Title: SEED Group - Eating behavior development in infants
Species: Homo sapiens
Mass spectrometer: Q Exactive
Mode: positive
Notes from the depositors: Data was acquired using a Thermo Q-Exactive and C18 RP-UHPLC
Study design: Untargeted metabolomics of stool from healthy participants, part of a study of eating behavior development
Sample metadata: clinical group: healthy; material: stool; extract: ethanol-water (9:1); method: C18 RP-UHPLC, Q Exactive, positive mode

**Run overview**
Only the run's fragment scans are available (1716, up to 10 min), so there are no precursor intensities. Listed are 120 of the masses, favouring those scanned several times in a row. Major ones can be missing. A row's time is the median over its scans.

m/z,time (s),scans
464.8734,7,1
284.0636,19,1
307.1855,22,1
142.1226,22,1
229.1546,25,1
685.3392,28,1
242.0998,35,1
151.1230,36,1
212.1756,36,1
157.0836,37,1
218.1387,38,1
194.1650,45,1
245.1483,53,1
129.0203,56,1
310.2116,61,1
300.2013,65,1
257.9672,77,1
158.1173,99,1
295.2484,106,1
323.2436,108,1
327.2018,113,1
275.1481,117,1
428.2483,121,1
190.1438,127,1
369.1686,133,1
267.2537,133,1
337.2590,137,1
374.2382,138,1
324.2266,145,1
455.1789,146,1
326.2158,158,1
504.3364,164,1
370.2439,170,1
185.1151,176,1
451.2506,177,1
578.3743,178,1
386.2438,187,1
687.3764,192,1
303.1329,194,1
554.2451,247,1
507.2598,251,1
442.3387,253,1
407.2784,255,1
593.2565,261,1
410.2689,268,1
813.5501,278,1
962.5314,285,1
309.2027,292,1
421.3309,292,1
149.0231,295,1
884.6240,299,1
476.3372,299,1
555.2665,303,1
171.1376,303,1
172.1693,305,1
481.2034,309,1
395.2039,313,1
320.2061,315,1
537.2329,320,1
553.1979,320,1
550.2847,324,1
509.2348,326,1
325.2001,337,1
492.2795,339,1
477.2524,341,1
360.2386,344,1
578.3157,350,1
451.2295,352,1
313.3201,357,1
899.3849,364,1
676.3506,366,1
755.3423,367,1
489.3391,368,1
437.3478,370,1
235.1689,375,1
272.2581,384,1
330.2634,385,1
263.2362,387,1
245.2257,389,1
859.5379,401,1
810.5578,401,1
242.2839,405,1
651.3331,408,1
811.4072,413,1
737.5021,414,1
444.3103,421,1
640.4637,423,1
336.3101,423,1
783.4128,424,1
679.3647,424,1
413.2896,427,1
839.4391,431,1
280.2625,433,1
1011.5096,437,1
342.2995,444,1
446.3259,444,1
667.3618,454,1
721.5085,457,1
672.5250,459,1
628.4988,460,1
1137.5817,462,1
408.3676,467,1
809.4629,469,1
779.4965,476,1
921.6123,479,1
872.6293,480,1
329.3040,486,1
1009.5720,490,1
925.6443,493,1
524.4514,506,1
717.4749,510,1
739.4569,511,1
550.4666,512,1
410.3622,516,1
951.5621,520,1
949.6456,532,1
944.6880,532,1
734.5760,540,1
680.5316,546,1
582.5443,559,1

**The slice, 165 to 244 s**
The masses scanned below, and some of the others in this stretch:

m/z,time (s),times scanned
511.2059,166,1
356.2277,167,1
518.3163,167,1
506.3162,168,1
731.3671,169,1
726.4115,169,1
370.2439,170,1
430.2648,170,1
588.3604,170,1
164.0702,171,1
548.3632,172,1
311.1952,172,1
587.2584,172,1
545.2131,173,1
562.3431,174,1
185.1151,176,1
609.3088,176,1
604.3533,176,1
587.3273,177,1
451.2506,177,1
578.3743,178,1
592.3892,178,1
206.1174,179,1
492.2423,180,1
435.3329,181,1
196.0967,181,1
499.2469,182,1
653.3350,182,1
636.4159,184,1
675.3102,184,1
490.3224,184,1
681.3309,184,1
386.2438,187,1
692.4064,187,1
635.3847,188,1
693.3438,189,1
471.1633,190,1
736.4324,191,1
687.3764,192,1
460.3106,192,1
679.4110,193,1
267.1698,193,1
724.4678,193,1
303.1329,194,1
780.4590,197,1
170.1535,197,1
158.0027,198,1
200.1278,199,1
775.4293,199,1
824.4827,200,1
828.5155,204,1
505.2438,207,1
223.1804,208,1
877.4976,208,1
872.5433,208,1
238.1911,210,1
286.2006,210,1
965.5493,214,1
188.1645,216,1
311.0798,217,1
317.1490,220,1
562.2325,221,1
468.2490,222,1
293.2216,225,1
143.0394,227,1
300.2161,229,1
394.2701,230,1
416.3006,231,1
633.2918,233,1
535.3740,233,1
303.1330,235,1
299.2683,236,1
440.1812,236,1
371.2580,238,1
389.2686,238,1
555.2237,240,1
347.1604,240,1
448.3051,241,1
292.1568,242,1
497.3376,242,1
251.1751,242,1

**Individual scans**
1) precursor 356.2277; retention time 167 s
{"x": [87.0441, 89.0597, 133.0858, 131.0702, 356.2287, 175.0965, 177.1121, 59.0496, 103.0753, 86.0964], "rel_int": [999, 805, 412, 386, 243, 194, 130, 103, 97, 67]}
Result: Likely formula C15H30O8 ([M+NH4]+, ion C15H34NO8+). Confidence 0.91.
Peaks:
  59.0496 = C3H7O+
  87.0441 = C4H7O2+
  89.0597 = C4H9O2+
  103.0753 = C5H11O2+
  131.0702 = C6H11O3+
  175.0965 = C8H15O4+
  177.1121 = C8H17O4+
  356.2287 = precursor
Candidates for C15H30O8 [M+NH4]+, with the chance of each:
  COCCOCCOCCOCCOCCOCCC(=O)OC: 40%
  COCCOCCOCCOCCOCCOCCOCC=O: 4%
  other: 56%

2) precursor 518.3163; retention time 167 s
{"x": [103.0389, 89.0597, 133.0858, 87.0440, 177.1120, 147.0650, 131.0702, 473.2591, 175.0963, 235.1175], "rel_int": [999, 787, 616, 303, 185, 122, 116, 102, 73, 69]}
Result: Likely formula C22H44O12 ([M+NH4]+, ion C22H48NO12+). Confidence 0.94.
Peaks:
  87.0440 = C4H7O2+
  89.0597 = C4H9O2+
  103.0389 = C4H7O3+
  131.0702 = C6H11O3+
  147.0650 = C6H11O4+
  175.0963 = C8H15O4+
  177.1120 = C8H17O4+
  235.1175 = C10H19O6+
  473.2591 = C20H41O12+
Candidates for C22H44O12 [M+NH4]+, with the chance of each:
  CCOC(=O)COCCOCCOCCOCCOCCOCCOCCOCCOCCO (in silico): 20%
  COC(=O)CCOCCOCCOCCOCCOCCOCCOCCOCCOCCO: 3%
  other: 77%

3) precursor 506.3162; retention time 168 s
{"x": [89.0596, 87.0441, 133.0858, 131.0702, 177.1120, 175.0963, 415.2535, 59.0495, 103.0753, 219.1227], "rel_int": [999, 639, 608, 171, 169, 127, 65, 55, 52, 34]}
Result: Likely formula C21H44O12 ([M+NH4]+, ion C21H48NO12+). Confidence 0.96.
Peaks:
  59.0495 = C3H7O+
  87.0441 = C4H7O2+
  89.0596 = C4H9O2+
  103.0753 = C5H11O2+
  131.0702 = C6H11O3+
  175.0963 = C8H15O4+
  177.1120 = C8H17O4+
  415.2535 = C18H39O10+

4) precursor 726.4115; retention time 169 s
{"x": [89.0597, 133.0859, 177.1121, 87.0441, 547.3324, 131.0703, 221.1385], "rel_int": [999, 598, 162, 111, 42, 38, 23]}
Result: Likely formula C30H60O18 ([M+NH4]+, ion C30H64NO18+). Confidence 0.91.
Peaks:
  87.0441 = C4H7O2+
  89.0597 = C4H9O2+
  177.1121 = C8H17O4+
  547.3324 = C24H51O13+
Candidates for C30H60O18 [M+NH4]+, with the chance of each:
  OCCOCCOCCOCCOCCOCCOCCOCCOCCOCCOCCOCCOC1OC(CO)C(O)C(O)C1O (in silico): 18%
  other: 82%

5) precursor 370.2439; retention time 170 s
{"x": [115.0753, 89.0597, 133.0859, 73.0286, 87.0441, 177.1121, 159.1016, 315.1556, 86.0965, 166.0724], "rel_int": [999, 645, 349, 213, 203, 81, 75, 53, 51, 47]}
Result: Likely formula C16H32O8 ([M+NH4]+, ion C16H36NO8+). Confidence 0.98.
Peaks:
  73.0286 = C3H5O2+
  87.0441 = C4H7O2+
  89.0597 = C4H9O2+
  115.0753 = C6H11O2+
  159.1016 = C8H15O3+
  177.1121 = C8H17O4+

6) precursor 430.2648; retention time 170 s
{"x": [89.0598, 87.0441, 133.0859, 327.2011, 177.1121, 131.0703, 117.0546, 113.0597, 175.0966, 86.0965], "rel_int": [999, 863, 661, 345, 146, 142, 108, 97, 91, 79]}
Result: Likely formula C18H36O10 ([M+NH4]+, ion C18H40NO10+). Confidence 0.90.
Peaks:
  87.0441 = C4H7O2+
  89.0598 = C4H9O2+
  113.0597 = C6H9O2+
  117.0546 = C5H9O3+
  131.0703 = C6H11O3+
  175.0966 = C8H15O4+
  177.1121 = C8H17O4+
  327.2011 = C14H31O8+
Candidates for C18H36O10 [M+NH4]+, with the chance of each:
  COC(=O)CCOCCOCCOCCOCCOCCOCCOCCO: 13%
  O=CCOCCOCCOCCOCCOCCOCCOCCOCCO (in silico): 5%
  other: 82%

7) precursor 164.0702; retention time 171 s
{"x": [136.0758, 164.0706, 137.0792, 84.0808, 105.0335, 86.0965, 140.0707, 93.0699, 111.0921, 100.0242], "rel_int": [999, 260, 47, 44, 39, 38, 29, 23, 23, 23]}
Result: Ion formula C9H10NO2+; adduct and structure open. Confidence 0.99.
Peaks:
  136.0758 = C8H10NO+
  164.0706 = precursor

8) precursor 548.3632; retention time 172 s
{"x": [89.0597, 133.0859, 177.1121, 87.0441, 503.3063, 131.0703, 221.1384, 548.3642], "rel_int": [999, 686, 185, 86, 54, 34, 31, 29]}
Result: Likely formula C24H50O12 ([M+NH4]+, ion C24H54NO12+). Confidence 0.95.
Peaks:
  87.0441 = C4H7O2+
  89.0597 = C4H9O2+
  177.1121 = C8H17O4+
  503.3063 = C22H47O12+
  548.3642 = precursor
Candidates for C24H50O12 [M+NH4]+, with the chance of each:
  CCOCCOCCOCCOCCOCCOCCOCCOCCOCCOCCOCCO (in silico): 13%
  other: 87%

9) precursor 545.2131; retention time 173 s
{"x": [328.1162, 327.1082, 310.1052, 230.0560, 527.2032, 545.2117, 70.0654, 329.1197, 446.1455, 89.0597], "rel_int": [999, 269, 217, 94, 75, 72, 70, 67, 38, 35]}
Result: Candidate ion formulas, none certain: C27H33N2O10+, score 0.26. Fragments with one fitting formula: 70.0654 C4H8N+.

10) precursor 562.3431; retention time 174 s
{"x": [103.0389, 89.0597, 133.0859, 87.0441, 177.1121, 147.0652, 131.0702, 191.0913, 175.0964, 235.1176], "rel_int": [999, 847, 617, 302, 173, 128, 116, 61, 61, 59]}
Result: Likely formula C24H48O13 ([M+NH4]+, ion C24H52NO13+). Confidence 0.99.
Peaks:
  87.0441 = C4H7O2+
  89.0597 = C4H9O2+
  103.0389 = C4H7O3+
  131.0702 = C6H11O3+
  147.0652 = C6H11O4+
  175.0964 = C8H15O4+
  177.1121 = C8H17O4+
  191.0913 = C8H15O5+
  235.1176 = C10H19O6+
Candidates for C24H48O13 [M+NH4]+, with the chance of each:
  CCOC(=O)COCCOCCOCCOCCOCCOCCOCCOCCOCCOCCO (in silico): 19%
  COC(=O)CCOCCOCCOCCOCCOCCOCCOCCOCCOCCOCCO: 3%
  other: 78%

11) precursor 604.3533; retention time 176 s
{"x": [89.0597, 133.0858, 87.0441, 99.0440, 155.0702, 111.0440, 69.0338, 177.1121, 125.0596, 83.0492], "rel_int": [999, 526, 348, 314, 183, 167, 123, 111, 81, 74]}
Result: Likely formula C26H50O14 ([M+NH4]+, ion C26H54NO14+). Confidence 0.97.
Peaks:
  69.0338 = C4H5O+
  83.0492 = C5H7O+
  87.0441 = C4H7O2+
  89.0597 = C4H9O2+
  99.0440 = C5H7O2+
  111.0440 = C6H7O2+
  125.0596 = C7H9O2+
  155.0702 = C8H11O3+
  177.1121 = C8H17O4+

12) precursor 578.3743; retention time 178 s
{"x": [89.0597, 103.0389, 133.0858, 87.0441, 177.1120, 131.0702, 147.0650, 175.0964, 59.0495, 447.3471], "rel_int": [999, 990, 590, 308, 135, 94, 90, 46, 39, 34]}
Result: Likely formula C25H52O13 ([M+NH4]+, ion C25H56NO13+). Confidence 0.99.
Peaks:
  87.0441 = C4H7O2+
  89.0597 = C4H9O2+
  103.0389 = C4H7O3+
  131.0702 = C6H11O3+
  147.0650 = C6H11O4+
  175.0964 = C8H15O4+
  177.1120 = C8H17O4+
Candidates for C25H52O13 [M+NH4]+, with the chance of each:
  COCCOCCOCCOCCOCCOCCOCCOCCOCCOCCOCCOCCO: 49%
  CC(O)COCCOCCOCCOCCOCCOCCOCCOCCOCCOCCOCCO: 3%
  other: 48%

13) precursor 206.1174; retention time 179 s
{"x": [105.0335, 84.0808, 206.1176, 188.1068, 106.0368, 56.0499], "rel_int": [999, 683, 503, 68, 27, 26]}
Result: Likely formula C12H15NO2 ([M+H]+, ion C12H16NO2+). Confidence 1.00.
Peaks:
  84.0808 = C5H10N+
  105.0335 = C7H5O+
  188.1068 = C12H14NO+
  206.1176 = precursor
Candidates for C12H15NO2 [M+H]+, with the chance of each:
  [2-(hydroxymethyl)pyrrolidin-1-yl]-phenylmethanone, O=C(c1ccccc1)N1CCCC1CO: 18%
  other: 82%

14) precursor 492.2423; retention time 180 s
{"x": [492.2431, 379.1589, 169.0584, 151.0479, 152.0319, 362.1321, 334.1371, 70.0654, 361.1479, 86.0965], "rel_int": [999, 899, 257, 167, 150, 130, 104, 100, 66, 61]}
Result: Likely formula C21H35N5O7 ([M+Na]+, ion C21H35N5NaO7+). Confidence 0.92.
Peaks:
  70.0654 = C4H8N+
  86.0965 = C5H12N+
  151.0479 = C5H8N2NaO2+
  152.0319 = C5H7NNaO3+
  169.0584 = C5H10N2NaO3+
  361.1479 = C15H22N4NaO5+
  362.1321 = C15H21N3NaO6+
  379.1589 = C15H24N4NaO6+
  492.2431 = precursor
Candidates for C21H35N5O7 [M+Na]+, with the chance of each:
  CCC(C)C(NC(=O)C(CCC(N)=O)NC(=O)C(NC(=O)C1CCC(=O)N1)C(C)C)C(=O)O (in silico): 11%
  CC(C)CC(NC(=O)C(CCC(N)=O)NC(=O)C(NC(=O)C1CCC(=O)N1)C(C)C)C(=O)O (in silico): 3%
  other: 86%

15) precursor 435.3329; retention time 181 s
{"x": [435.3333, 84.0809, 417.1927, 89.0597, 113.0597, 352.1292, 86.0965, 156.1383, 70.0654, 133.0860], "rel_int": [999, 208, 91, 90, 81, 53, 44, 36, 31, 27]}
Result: Fragments with one fitting formula: 156.1383 C9H18NO+, 113.0597 C6H9O2+, 89.0597 C4H9O2+, 86.0965 C5H12N+, 84.0809 C5H10N+, 70.0654 C4H8N+.

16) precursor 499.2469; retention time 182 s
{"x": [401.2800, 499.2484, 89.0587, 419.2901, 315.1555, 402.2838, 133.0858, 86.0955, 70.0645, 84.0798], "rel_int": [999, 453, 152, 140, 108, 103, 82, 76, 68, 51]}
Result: Precursor loses SO3 to 419.2901. Fragments with one fitting formula: 70.0645 C4H8N+.

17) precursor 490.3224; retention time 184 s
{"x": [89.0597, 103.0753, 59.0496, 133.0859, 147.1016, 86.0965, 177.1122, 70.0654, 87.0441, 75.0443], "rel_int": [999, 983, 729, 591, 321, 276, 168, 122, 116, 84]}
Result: Ion formula C21H48NO11+; adduct and structure open. Confidence 1.00.
Peaks:
  59.0496 = C3H7O+
  75.0443 = C3H7O2+
  87.0441 = C4H7O2+
  89.0597 = C4H9O2+
  103.0753 = C5H11O2+
  147.1016 = C7H15O3+
  177.1122 = C8H17O4+

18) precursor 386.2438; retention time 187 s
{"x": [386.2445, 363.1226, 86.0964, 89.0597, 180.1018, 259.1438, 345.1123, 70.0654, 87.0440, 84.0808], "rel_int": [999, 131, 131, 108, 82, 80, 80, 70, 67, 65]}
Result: Fragments with one fitting formula: 89.0597 C4H9O2+, 87.0440 C4H7O2+, 86.0964 C5H12N+, 84.0808 C5H10N+, 70.0654 C4H8N+.

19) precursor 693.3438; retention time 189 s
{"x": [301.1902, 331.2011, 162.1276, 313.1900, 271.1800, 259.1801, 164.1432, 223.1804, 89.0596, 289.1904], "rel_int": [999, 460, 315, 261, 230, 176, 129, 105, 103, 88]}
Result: Candidate ion formulas, none certain: C31H53N2O15+, score 0.34. Fragments with one fitting formula: 164.1432 C11H18N+, 162.1276 C11H16N+, 89.0596 C4H9O2+.

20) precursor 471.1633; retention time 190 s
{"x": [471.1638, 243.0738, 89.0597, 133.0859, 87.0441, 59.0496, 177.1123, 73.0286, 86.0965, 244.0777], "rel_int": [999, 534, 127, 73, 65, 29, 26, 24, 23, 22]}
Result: Candidate ion formulas, none certain: C17H31N2O11S+, score 0.12. Fragments with one fitting formula: 89.0597 C4H9O2+, 87.0441 C4H7O2+, 59.0496 C3H7O+.

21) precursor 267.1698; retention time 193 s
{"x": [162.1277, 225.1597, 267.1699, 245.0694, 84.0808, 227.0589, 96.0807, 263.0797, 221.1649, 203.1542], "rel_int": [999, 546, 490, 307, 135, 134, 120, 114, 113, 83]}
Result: Likely formula C14H22N2O3 ([M+H]+, ion C14H23N2O3+). Confidence 0.85.
Peaks:
  84.0808 = C5H10N+
  96.0807 = C6H10N+
  162.1277 = C11H16N+
  203.1542 = C13H19N2+
  221.1649 = C13H21N2O+
  225.1597 = C12H21N2O2+
  267.1699 = precursor
Candidates for C14H22N2O3 [M+H]+, with the chance of each:
  CC(=O)NC(CCCCn1c(C)ccc1C)C(=O)O (in silico): 19%
  other: 81%

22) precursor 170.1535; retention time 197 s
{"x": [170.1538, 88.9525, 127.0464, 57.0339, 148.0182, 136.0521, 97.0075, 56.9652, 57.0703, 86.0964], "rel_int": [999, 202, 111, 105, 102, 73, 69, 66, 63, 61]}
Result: Likely formula C10H19NO ([M+H]+, ion C10H20NO+).

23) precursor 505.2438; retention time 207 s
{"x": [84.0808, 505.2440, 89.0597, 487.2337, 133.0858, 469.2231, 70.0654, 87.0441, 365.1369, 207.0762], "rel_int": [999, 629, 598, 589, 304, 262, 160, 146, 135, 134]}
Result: Likely formula C28H32N4O5 ([M+H]+, ion C28H33N4O5+). Confidence 0.75.
Peaks:
  70.0654 = C4H8N+
  84.0808 = C5H10N+
  87.0441 = C4H7O2+
  207.0762 = C10H11N2O3+
  469.2231 = C28H29N4O3+
  487.2337 = C28H31N4O4+
  505.2440 = precursor

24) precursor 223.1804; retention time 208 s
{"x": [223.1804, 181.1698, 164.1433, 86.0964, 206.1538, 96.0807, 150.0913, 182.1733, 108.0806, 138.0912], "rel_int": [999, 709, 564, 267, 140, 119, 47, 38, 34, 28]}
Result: Likely formula C13H22N2O ([M+H]+, ion C13H23N2O+). Confidence 0.94.
Peaks:
  86.0964 = C5H12N+
  96.0807 = C6H10N+
  108.0806 = C7H10N+
  138.0912 = C8H12NO+
  150.0913 = C9H12NO+
  164.1433 = C11H18N+
  181.1698 = C11H21N2+
  206.1538 = C13H20NO+
  223.1804 = precursor

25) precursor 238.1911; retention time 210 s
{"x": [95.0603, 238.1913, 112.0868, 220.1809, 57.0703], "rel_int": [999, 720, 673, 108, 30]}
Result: Likely formula C13H23N3O ([M+H]+, ion C13H24N3O+). Confidence 0.99.
Peaks:
  95.0603 = C5H7N2+
  112.0868 = C5H10N3+
  220.1809 = C13H22N3+
  238.1913 = precursor

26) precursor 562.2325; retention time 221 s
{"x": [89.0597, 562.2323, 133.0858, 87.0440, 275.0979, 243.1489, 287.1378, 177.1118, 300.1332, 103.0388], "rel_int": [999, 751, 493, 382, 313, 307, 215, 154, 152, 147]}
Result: Fragments with one fitting formula: 103.0388 C4H7O3+, 89.0597 C4H9O2+, 87.0440 C4H7O2+.

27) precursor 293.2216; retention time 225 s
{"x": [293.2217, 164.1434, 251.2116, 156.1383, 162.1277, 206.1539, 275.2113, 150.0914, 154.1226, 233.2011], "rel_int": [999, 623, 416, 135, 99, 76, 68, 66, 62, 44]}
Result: Likely formula C17H28N2O2 ([M+H]+, ion C17H29N2O2+). Confidence 0.91.
Peaks:
  150.0914 = C9H12NO+
  154.1226 = C9H16NO+
  156.1383 = C9H18NO+
  162.1277 = C11H16N+
  164.1434 = C11H18N+
  206.1539 = C13H20NO+
  233.2011 = C15H25N2+
  251.2116 = C15H27N2O+
  275.2113 = C17H27N2O+
  293.2217 = precursor

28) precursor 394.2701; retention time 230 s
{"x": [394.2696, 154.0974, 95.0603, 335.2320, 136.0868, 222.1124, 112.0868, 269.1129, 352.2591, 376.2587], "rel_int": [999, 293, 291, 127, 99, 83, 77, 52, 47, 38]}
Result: Ion formula probably C24H37NNaO2+. Another ion of the same compound would help confirm this.

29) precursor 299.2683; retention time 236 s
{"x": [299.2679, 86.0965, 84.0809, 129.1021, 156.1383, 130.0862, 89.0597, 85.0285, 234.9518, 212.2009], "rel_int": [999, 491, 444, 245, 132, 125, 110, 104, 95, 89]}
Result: Likely formula C17H34N2O2 ([M+H]+, ion C17H35N2O2+). Confidence 0.76.
Peaks:
  84.0809 = C5H10N+
  85.0285 = C4H5O2+
  86.0965 = C5H12N+
  129.1021 = C6H13N2O+
  130.0862 = C6H12NO2+
  156.1383 = C9H18NO+
  212.2009 = C13H26NO+
  299.2679 = precursor
Candidates for C17H34N2O2 [M+H]+, with the chance of each:
  CCCCCCCC(=O)NCCCCCNC(=O)CCC (in silico): 10%
  other: 90%

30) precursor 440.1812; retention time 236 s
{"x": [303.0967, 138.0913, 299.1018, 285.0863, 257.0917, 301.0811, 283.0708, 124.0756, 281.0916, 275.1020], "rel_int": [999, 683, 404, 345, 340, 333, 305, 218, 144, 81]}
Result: Likely formula C23H25N3O6 ([M+H]+, ion C23H26N3O6+). Confidence 0.82.
Peaks:
  124.0756 = C7H10NO+
  138.0913 = C8H12NO+
  257.0917 = C14H13N2O3+
  275.1020 = C14H15N2O4+
  281.0916 = C16H13N2O3+
  283.0708 = C15H11N2O4+
  285.0863 = C15H13N2O4+
  299.1018 = C16H15N2O4+
  301.0811 = C15H13N2O5+
  303.0967 = C15H15N2O5+

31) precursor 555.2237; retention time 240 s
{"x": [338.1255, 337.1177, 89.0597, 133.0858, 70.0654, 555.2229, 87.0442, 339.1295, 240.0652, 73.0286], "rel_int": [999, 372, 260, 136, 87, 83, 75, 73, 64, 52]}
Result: Likely formula C31H30N4O6 ([M+H]+, ion C31H31N4O6+). Confidence 0.77.
Peaks:
  70.0654 = C4H8N+
  73.0286 = C3H5O2+
  87.0442 = C4H7O2+
  240.0652 = C14H10NO3+
  337.1177 = C19H17N2O4+
  338.1255 = C19H18N2O4+•
  555.2229 = precursor
Candidates for C31H30N4O6 [M+H]+, with the chance of each:
  N-Hydroxy-staurosporine terminal acetate, COC1C(N(C)OCOC(C)=O)CC2OC1(C)n1c3ccccc3c3c4c(c5c6ccccc6n2c5c31)C(=O)NC4: 39%
  other: 61%

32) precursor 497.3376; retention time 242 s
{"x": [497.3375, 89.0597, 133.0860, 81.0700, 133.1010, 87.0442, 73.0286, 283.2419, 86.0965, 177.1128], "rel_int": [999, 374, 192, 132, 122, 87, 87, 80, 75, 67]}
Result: Fragments with one fitting formula: 89.0597 C4H9O2+, 87.0442 C4H7O2+, 86.0965 C5H12N+, 81.0700 C6H9+, 73.0286 C3H5O2+.

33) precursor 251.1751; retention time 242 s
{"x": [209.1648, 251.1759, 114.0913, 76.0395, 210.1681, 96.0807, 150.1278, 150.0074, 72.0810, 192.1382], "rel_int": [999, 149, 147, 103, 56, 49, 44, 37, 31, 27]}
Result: Likely formula C14H22N2O2 ([M+H]+, ion C14H23N2O2+). Confidence 0.86.
Peaks:
  76.0395 = C2H6NO2+
  96.0807 = C6H10N+
  114.0913 = C6H12NO+
  150.1278 = C10H16N+
  209.1648 = C12H21N2O+
  251.1759 = precursor
Candidates for C14H22N2O2 [M+H]+, with the chance of each:
  CC(=O)N1CCC2CC(=O)N(C3CC3)CCC2C1: 29%
  N-(6-acetamidocyclodeca-3,8-dien-1-yl)acetamide, CC(=O)NC1CC=CCC(NC(C)=O)CC=CC1: 6%
  other: 65%

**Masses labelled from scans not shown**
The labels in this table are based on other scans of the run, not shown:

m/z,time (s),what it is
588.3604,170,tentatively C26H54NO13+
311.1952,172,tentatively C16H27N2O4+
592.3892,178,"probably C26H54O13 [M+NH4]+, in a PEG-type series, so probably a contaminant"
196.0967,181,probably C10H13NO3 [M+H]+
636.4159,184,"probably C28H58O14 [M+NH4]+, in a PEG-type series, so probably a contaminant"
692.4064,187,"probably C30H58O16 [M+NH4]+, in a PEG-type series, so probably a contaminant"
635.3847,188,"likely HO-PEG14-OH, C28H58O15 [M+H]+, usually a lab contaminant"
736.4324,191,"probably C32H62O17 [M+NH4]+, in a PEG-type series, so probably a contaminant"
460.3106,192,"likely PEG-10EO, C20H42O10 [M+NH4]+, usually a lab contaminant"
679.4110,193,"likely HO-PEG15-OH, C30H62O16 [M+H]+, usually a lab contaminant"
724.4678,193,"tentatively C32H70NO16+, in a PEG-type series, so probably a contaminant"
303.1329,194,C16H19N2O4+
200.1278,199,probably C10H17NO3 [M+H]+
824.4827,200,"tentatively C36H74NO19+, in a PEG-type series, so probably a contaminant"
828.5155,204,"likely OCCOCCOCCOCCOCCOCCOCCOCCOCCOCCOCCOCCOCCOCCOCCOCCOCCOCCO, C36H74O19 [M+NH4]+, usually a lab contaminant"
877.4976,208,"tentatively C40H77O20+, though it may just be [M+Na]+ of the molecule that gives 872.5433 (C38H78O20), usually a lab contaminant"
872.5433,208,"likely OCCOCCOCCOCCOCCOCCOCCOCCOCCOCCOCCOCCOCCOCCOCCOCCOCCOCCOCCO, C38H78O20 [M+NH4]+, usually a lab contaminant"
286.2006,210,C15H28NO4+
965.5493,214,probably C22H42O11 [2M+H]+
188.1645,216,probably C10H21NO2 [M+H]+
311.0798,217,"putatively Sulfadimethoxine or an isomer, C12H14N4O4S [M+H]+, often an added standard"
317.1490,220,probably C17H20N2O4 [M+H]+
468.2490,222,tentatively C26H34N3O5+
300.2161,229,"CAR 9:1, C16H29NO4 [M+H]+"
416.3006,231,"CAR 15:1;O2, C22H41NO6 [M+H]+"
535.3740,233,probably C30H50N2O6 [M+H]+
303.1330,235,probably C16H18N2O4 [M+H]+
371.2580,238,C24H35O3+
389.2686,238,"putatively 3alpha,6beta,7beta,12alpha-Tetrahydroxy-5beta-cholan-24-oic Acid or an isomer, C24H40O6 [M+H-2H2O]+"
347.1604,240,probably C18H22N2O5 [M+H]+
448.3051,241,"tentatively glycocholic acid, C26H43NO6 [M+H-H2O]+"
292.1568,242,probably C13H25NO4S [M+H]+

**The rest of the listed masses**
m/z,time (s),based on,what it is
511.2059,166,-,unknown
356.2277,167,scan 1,probably C15H30O8 [M+NH4]+
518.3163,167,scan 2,probably C22H44O12 [M+NH4]+
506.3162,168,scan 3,"probably C21H44O12 [M+NH4]+, in a PEG-type series, so probably a contaminant"
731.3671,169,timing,"probably [M+Na]+ of the molecule that gives 726.4115 (C30H60O18), in a PEG-type series, so probably a contaminant"
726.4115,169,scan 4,"probably C30H60O18 [M+NH4]+, in a PEG-type series, so probably a contaminant"
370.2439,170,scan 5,probably C16H32O8 [M+NH4]+
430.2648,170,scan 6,probably C18H36O10 [M+NH4]+
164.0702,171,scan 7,C9H10NO2+
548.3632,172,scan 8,"probably C24H50O12 [M+NH4]+, in a PEG-type series, so probably a contaminant"
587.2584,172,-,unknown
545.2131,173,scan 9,unknown
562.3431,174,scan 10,probably C24H48O13 [M+NH4]+
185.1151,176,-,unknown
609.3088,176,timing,"probably [M+Na]+ of the molecule that gives 604.3533 (C26H50O14), in a PEG-type series, so probably a contaminant"
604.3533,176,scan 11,"probably C26H50O14 [M+NH4]+, in a PEG-type series, so probably a contaminant"
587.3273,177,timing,"probably [M+H]+ of the molecule that gives 604.3533 (C26H50O14), in a PEG-type series, so probably a contaminant"
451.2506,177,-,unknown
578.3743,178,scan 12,"probably C25H52O13 [M+NH4]+, in a PEG-type series, so probably a contaminant"
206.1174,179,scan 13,probably C12H15NO2 [M+H]+
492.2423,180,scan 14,probably C21H35N5O7 [M+Na]+
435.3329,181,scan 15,unknown
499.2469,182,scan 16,unknown
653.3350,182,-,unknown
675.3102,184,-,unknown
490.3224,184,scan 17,"C21H48NO11+, in a PEG-type series, so probably a contaminant"
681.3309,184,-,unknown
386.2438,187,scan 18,unknown
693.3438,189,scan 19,unknown
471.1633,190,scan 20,unknown
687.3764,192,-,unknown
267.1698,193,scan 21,probably C14H22N2O3 [M+H]+
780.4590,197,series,"probably an ethoxylated polymer, one of a series with steps of C2H4O"
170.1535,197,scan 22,probably C10H19NO [M+H]+
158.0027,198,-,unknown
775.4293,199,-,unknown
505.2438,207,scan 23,probably C28H32N4O5 [M+H]+
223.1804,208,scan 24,probably C13H22N2O [M+H]+
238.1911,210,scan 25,probably C13H23N3O [M+H]+
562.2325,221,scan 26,unknown
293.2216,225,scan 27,probably C17H28N2O2 [M+H]+
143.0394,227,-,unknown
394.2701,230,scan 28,tentatively C24H37NNaO2+
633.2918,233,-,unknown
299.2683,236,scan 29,probably C17H34N2O2 [M+H]+
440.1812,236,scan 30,probably C23H25N3O6 [M+H]+
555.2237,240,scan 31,probably C31H30N4O6 [M+H]+
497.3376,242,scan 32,unknown
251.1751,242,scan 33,probably C14H22N2O2 [M+H]+

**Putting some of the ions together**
- At 169 s, 2 masses probably come from one molecule, C30H60O18, in a PEG-type series, so probably a contaminant: 726.4115 [M+NH4]+ and 731.3671 [M+Na]+.
- At 176 s, 3 masses probably come from one molecule, C26H50O14, in a PEG-type series, so probably a contaminant: 604.3533 [M+NH4]+, 587.3273 [M+H]+ and 609.3088 [M+Na]+.